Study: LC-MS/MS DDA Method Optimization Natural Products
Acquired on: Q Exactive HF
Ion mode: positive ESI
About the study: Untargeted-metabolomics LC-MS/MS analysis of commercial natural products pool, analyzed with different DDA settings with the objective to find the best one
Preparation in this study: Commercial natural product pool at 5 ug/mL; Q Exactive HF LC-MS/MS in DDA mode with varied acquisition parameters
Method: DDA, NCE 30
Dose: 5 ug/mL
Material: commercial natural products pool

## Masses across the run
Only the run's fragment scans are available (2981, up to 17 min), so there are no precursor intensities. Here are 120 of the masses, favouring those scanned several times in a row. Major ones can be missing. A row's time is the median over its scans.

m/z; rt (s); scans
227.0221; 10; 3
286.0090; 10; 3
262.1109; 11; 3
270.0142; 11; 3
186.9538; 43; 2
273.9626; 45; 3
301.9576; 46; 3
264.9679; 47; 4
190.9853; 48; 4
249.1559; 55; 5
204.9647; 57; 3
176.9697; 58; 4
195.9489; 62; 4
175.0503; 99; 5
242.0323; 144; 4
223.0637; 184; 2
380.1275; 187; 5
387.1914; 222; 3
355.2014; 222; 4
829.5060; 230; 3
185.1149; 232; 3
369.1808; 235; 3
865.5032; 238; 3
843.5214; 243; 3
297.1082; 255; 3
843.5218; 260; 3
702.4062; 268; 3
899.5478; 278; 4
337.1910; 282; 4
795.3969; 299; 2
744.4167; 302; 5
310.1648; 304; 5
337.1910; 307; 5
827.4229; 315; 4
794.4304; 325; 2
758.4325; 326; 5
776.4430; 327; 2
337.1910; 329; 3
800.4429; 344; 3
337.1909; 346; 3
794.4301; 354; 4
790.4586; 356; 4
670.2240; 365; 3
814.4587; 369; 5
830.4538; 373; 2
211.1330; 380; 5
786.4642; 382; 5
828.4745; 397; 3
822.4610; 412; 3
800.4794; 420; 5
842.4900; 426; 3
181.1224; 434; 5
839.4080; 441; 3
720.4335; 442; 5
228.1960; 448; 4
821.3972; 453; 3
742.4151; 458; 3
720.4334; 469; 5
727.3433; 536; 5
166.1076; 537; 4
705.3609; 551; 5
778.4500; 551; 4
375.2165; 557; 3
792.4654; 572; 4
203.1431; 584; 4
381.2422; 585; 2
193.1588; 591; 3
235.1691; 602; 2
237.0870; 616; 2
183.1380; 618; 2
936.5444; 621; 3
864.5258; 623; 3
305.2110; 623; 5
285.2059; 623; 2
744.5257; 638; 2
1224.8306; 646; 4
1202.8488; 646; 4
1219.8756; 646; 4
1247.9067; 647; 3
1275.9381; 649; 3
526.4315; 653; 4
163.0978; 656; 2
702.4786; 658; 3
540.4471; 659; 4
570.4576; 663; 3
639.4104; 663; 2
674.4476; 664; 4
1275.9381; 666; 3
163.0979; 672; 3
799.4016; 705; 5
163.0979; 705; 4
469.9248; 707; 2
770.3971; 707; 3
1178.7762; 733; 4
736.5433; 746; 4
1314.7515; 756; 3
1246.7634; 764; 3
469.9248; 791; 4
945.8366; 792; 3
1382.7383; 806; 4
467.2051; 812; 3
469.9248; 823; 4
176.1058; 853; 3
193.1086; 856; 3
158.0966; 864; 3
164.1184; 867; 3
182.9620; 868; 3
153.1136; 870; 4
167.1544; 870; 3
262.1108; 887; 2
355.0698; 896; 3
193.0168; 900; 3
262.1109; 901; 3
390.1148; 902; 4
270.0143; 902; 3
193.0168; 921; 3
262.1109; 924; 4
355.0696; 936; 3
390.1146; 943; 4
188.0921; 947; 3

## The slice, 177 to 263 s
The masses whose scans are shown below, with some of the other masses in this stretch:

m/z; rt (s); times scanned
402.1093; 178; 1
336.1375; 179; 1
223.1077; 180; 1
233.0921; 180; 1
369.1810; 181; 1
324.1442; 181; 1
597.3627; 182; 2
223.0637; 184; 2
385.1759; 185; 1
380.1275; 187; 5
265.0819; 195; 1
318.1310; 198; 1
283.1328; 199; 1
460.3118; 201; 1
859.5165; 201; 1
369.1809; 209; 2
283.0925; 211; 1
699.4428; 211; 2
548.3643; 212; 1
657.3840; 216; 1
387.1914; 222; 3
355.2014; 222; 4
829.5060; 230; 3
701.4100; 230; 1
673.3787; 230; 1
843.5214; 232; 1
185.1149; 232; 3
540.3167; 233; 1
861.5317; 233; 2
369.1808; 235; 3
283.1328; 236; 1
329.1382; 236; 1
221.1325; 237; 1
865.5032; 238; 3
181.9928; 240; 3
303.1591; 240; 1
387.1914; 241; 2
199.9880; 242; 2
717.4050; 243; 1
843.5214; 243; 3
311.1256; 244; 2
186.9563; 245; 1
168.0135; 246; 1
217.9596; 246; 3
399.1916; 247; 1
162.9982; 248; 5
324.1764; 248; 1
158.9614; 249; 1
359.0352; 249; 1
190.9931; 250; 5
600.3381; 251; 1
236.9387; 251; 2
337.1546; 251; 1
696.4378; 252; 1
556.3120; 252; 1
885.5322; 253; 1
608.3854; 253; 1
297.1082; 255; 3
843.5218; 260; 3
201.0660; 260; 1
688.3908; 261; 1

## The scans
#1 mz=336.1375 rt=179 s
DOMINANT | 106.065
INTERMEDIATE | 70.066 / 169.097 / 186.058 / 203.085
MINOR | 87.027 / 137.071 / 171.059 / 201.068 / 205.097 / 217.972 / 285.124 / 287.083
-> Ion C16H22N3O3S+, likely [M+H]+ of C16H21N3O3S; structure open.
Fragment ions:
m/z 70.066 C4H8N+
m/z 87.027 C4H7S+
m/z 106.065 C7H8N+
m/z 137.071 C7H9N2O+ (C9H13NO2S lost)
m/z 169.097 C8H13N2O2+ (C8H9NOS lost)
m/z 171.059 C7H11N2OS+ (C9H11NO2 lost)
m/z 186.058 C8H12NO2S+ (C8H10N2O lost)
m/z 203.085 C8H15N2O2S+ (C8H7NO lost)
m/z 205.097 C11H13N2O2+ (C5H9NOS lost)
m/z 285.124 C16H17N2O3+

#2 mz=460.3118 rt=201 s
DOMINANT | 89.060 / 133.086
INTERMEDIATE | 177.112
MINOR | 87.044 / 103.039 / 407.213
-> Ion C20H46NO10+, likely [M+NH4]+ of C20H42O10; structure open. Likely class: Organooxygen compounds.
Fragment ions:
m/z 87.044 C4H7O2+
m/z 89.060 C4H9O2+
m/z 103.039 C4H7O3+
m/z 133.086 C6H13O3+
m/z 177.112 C8H17O4+
Chance of each structure for C20H42O10 [M+NH4]+:
OCCOCCOCCOCCOCCCCOCCOCCOCCOCCO, p=0.48
PEG-10EO, CCOCCOCCOCCOCCOCCOCCOCCOCCOCCO, p=0.08
not listed, p=0.44

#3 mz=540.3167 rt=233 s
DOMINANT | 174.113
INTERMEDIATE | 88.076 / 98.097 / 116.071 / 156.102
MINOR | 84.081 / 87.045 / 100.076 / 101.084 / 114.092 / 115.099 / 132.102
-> Composition C28H46NO9+; not identified further.
Fragment ions:
m/z 84.081 C5H10N+
m/z 87.045 C4H7O2+
m/z 88.076 C4H10NO+
m/z 98.097 C6H12N+
m/z 100.076 C5H10NO+
m/z 114.092 C6H12NO+
m/z 116.071 C5H10NO2+
m/z 132.102 C6H14NO2+
m/z 156.102 C8H14NO2+
m/z 174.113 C8H16NO3+

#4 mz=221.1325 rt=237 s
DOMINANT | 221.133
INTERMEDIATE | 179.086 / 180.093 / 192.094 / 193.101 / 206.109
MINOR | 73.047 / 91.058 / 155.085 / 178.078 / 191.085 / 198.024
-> Composition C17H17+; not identified further.
Fragment ions:
m/z 155.085 C12H11+ (C5H6 lost)
m/z 179.086 C14H11+ (C3H6 lost)
m/z 180.093 C14H12+•
m/z 191.085 C15H11+ (C2H6 lost)
m/z 192.094 C15H12+•
m/z 193.101 C15H13+ (C2H4 lost)
m/z 206.109 C16H14+•
m/z 221.133 C17H17+ precursor

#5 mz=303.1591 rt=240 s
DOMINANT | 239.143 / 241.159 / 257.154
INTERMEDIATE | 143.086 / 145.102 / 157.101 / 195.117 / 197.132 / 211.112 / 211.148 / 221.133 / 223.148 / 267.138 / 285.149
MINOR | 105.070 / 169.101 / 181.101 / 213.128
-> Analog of 11a-Hydroxy-4,4,9-trimethyl-9-vinyl-1,2,3,4,9,10,11,11a-octahydrodibenzo[c,e]oxepine-5,7-dione (C=CC1(C)C=C2C(=O)OC(=O)C3=C(CCCC3(C)C)C2(O)CC1); mass difference -14.0157, -CH2. (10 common, 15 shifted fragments) So [M+H]+ of C18H22O4. The link is tentative.
Fragment ions:
m/z 105.070 C8H9+ (C10H14O4 lost)
m/z 143.086 C11H11+ (C7H12O4 lost)
m/z 145.102 C11H13+ (C7H10O4 lost)
m/z 157.101 C12H13+ (C6H10O4 lost)
m/z 169.101 C13H13+ (C5H10O4 lost)
m/z 181.101 C14H13+ (C4H10O4 lost)
m/z 195.117 C15H15+ (C3H8O4 lost)
m/z 197.132 C15H17+ (C3H6O4 lost)
m/z 211.112 C15H15O+ (C3H8O3 lost)
m/z 211.148 C16H19+ (C2H4O4 lost)
m/z 213.128 C15H17O+ (C3H6O3 lost)
m/z 221.133 C17H17+
m/z 223.148 C17H19+ (CH4O4 lost)
m/z 239.143 C17H19O+ (CH2O2 + H2O lost)
m/z 241.159 C17H21O+ (CH2O3 lost)
m/z 257.154 C17H21O2+ (CH2O2 lost)
m/z 267.138 C18H19O2+ (2 H2O lost)
m/z 285.149 C18H21O3+ (H2O lost)

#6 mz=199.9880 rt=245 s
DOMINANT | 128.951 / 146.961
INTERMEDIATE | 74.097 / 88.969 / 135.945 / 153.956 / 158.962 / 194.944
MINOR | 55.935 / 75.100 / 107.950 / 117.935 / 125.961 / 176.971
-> Likely inorganic or metal-containing ion.

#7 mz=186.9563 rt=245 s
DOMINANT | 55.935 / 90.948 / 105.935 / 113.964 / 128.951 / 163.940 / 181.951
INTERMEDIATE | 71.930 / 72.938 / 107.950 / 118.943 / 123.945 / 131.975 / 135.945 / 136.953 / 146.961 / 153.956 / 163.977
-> Likely inorganic or metal-containing ion.

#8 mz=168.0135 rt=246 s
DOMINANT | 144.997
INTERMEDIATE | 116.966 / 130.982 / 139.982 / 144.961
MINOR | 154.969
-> Likely inorganic or metal-containing ion.

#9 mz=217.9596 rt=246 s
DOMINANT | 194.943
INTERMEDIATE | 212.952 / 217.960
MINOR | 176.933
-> Likely inorganic or metal-containing ion.

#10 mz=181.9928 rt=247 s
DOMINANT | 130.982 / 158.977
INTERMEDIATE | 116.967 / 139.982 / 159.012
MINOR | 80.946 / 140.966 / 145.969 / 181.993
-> Likely inorganic or metal-containing ion.

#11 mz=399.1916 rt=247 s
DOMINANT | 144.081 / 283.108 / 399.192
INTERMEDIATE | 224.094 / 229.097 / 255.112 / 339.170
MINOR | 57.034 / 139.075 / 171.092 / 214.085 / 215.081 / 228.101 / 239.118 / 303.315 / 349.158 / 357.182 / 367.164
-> Ion C22H27N2O5+, likely [M+H]+ of C22H26N2O5; structure open.
Fragment ions:
m/z 57.034 C3H5O+
m/z 139.075 C8H11O2+
m/z 144.081 C10H10N+
m/z 171.092 C11H11N2+
m/z 215.081 C12H11N2O2+ (C10H16O3 lost)
m/z 224.094 C14H12N2O+•
m/z 229.097 C13H13N2O2+ (C9H14O3 lost)
m/z 239.118 C15H15N2O+ (C7H12O4 lost)
m/z 255.112 C15H15N2O2+ (C7H12O3 lost)
m/z 283.108 C16H15N2O3+ (C6H12O2 lost)
m/z 339.170 C20H23N2O3+ (C2H4O2 lost)
m/z 399.192 C22H27N2O5+ precursor

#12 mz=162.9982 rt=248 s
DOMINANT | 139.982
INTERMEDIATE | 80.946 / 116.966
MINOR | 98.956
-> Likely inorganic or metal-containing ion.

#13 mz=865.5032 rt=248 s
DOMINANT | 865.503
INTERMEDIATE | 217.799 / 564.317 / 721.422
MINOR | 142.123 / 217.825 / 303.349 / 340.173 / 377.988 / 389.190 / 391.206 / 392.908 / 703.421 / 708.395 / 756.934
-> [M+Na]+ of C43H74N2O14: Spiramycin, COC1C(O)CC(=O)OC(C)CC=CC=CC(OC2CCC(N(C)C)C(C)O2)C(C)CC(CC=O)C1OC1OC(C)C(OC2CC(C)(O)C(O)C(C)O2)C(N(C)C)C1O, or an isomer much like it. This scan alone may not settle the call.
Fragment ions:
m/z 142.123 C8H16NO+
m/z 340.173 C15H27NNaO6+
m/z 564.317 C30H46NO9+
m/z 865.503 C43H74N2NaO14+ precursor
Chance of each structure for C43H74N2O14 [M+Na]+:
Spiramycin, COC1C(O)CC(=O)OC(C)CC=CC=CC(OC2CCC(N(C)C)C(C)O2)C(C)CC(CC=O)C1OC1OC(C)C(OC2CC(C)(O)C(O)C(C)O2)C(N(C)C)C1O, p=0.34
not listed, p=0.66

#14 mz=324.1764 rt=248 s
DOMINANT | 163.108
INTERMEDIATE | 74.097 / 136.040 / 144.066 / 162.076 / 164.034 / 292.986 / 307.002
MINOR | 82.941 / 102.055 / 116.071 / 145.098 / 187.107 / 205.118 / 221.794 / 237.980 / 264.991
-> Ion C12H26N3O7+, likely [M+H]+ of C12H25N3O7; structure open.
Fragment ions:
m/z 74.097 C4H12N+
m/z 102.055 C4H8NO2+
m/z 116.071 C5H10NO2+
m/z 136.040 C7H6NO2+
m/z 144.066 C6H10NO3+ (C6H16N2O4 lost)
m/z 145.098 C6H13N2O2+ (C6H13NO5 lost)
m/z 162.076 C6H12NO4+ (C6H14N2O3 lost)
m/z 163.108 C6H15N2O3+ (C6H11NO4 lost)
m/z 164.034 C8H6NO3+
m/z 187.107 C8H15N2O3+ (C4H11NO4 lost)
m/z 205.118 C8H17N2O4+ (C4H9NO3 lost)
Chance of each structure for C12H25N3O7 [M+H]+:
4-O-(6-Amino-6-deoxy-glucopyranosyl)-2-deoxy-streptamine, NCC1OC(OC2C(N)CC(N)C(O)C2O)C(O)C(O)C1O, p=0.28
Paromamine, NC1CC(N)C(OC2OC(CO)C(O)C(O)C2N)C(O)C1O, p=0.22
not listed, p=0.50

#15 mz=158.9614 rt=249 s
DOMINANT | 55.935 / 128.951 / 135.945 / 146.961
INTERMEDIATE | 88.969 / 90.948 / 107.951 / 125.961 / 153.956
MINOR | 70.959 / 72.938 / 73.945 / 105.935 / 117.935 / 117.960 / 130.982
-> Likely salt cluster ion.

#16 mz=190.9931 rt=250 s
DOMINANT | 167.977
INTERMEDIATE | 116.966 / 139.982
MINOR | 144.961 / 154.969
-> Likely inorganic or metal-containing ion.

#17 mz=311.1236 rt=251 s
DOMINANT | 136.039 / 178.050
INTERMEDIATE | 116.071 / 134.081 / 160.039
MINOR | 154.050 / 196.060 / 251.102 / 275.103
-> Ion C14H19N2O6+, likely [M+H]+ of C14H18N2O6; structure open.
Fragment ions:
m/z 116.071 C5H10NO2+ (C9H9NO4 lost)
m/z 134.081 C5H12NO3+ (C9H7NO3 lost)
m/z 136.039 C7H6NO2+ (C7H13NO4 lost)
m/z 154.050 C7H8NO3+ (C7H11NO3 lost)
m/z 160.039 C9H6NO2+ (C5H13NO4 lost)
m/z 178.050 C9H8NO3+ (C5H11NO3 lost)
m/z 196.060 C9H10NO4+ (C5H9NO2 lost)
m/z 251.102 C12H15N2O4+ (C2H4O2 lost)
m/z 275.103 C14H15N2O4+ (2 H2O lost)
Chance of each structure for C14H18N2O6 [M+H]+:
COC(=O)C(NC(=O)c1cccc(NC(C)=O)c1O)C(C)O (in silico), p=0.14
not listed, p=0.86

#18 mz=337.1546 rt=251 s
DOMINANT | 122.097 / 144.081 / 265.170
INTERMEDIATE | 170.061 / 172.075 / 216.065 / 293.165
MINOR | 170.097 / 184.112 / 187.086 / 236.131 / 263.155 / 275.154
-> Ion C20H21N2O3+, likely [M+H]+ of C20H20N2O3; structure open.
Fragment ions:
m/z 122.097 C8H12N+
m/z 144.081 C10H10N+ (C10H11NO3 lost)
m/z 170.061 C11H8NO+ (C9H13NO2 lost)
m/z 170.097 C12H12N+ (C8H9NO3 lost)
m/z 172.075 C11H10NO+ (C9H11NO2 lost)
m/z 184.112 C13H14N+ (C7H7NO3 lost)
m/z 187.086 C11H11N2O+ (C9H10O2 lost)
m/z 216.065 C12H10NO3+ (C8H11N lost)
m/z 263.155 C18H19N2+ (C2H2O3 lost)
m/z 265.170 C18H21N2+ (C2O3 lost)
m/z 275.154 C19H19N2+ (CH2O3 lost)
m/z 293.165 C19H21N2O+ (CO2 lost)

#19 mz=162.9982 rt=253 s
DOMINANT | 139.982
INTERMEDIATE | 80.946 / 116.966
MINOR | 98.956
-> Likely inorganic or metal-containing ion.

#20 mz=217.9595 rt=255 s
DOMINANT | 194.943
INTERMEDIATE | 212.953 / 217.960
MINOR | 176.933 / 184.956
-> Likely inorganic or metal-containing ion.

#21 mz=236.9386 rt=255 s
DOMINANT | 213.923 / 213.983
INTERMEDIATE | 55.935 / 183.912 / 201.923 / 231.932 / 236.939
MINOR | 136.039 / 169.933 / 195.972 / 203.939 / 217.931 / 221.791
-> Likely inorganic or metal-containing ion.

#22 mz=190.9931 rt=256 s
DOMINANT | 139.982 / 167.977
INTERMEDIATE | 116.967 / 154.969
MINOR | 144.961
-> Likely inorganic or metal-containing ion.

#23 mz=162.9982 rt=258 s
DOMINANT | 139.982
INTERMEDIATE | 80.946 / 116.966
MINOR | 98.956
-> Likely inorganic or metal-containing ion.

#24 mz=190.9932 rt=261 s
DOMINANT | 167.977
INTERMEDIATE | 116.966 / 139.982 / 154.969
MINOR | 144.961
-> Likely inorganic or metal-containing ion.

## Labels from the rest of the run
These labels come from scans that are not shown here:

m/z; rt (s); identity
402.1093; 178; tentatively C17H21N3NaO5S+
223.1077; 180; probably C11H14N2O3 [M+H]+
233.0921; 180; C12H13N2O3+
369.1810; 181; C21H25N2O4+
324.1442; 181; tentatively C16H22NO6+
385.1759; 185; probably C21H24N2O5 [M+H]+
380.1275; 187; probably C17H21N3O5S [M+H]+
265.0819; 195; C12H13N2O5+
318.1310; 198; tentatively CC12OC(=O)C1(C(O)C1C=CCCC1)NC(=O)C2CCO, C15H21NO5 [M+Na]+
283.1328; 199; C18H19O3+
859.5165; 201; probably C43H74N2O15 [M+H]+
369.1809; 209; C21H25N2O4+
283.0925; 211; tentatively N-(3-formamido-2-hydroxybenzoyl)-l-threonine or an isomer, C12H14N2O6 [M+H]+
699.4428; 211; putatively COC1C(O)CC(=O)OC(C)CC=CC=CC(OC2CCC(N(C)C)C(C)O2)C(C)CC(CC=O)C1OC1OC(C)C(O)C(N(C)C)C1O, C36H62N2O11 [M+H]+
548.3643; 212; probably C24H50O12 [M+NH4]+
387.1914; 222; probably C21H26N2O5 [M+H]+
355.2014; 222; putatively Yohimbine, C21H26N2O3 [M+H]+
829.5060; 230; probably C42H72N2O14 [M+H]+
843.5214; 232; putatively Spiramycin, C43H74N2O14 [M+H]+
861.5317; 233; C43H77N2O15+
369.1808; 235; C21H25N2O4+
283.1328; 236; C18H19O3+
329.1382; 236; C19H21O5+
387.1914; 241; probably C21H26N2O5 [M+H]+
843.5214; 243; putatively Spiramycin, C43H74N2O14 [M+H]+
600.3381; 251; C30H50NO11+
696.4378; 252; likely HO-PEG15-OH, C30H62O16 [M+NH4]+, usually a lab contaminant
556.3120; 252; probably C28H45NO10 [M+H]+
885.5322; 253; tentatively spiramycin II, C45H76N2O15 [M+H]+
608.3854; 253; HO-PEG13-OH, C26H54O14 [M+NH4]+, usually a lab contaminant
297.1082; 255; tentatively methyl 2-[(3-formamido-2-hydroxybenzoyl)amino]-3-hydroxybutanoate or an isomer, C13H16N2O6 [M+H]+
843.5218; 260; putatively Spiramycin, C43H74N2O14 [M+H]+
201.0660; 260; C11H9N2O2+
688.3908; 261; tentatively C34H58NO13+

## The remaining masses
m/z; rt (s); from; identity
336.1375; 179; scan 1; probably C16H21N3O3S [M+H]+
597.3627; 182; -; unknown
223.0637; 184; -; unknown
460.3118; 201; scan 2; probably C20H42O10 [M+NH4]+
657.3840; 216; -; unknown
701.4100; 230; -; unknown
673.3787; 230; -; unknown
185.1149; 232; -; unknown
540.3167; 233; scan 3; C28H46NO9+
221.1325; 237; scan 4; C17H17+
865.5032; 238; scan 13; likely Spiramycin or an isomer, C43H74N2O14 [M+Na]+
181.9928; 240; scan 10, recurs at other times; probably an inorganic or metal-containing ion (perhaps background, or a peak's tail)
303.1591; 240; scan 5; probably C18H22O4 [M+H]+
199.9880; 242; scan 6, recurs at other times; probably an inorganic or metal-containing ion (perhaps background, or a peak's tail)
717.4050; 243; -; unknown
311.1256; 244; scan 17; probably C14H18N2O6 [M+H]+
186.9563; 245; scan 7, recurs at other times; probably an inorganic or metal-containing ion (perhaps background, or a peak's tail)
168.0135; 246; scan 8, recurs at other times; probably an inorganic or metal-containing ion (perhaps background, or a peak's tail)
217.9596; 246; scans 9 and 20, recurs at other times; probably an inorganic or metal-containing ion (perhaps background, or a peak's tail)
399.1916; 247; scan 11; probably C22H26N2O5 [M+H]+
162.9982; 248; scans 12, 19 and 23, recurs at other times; probably an inorganic or metal-containing ion (perhaps background, or a peak's tail)
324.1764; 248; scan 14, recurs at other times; probably C12H25N3O7 [M+H]+ (perhaps background, or a peak's tail)
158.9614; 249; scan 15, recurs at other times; probably a salt cluster ion (perhaps background, or a peak's tail)
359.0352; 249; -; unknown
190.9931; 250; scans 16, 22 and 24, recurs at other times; probably an inorganic or metal-containing ion (perhaps background, or a peak's tail)
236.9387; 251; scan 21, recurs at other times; probably an inorganic or metal-containing ion (perhaps background, or a peak's tail)
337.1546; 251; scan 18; probably C20H20N2O3 [M+H]+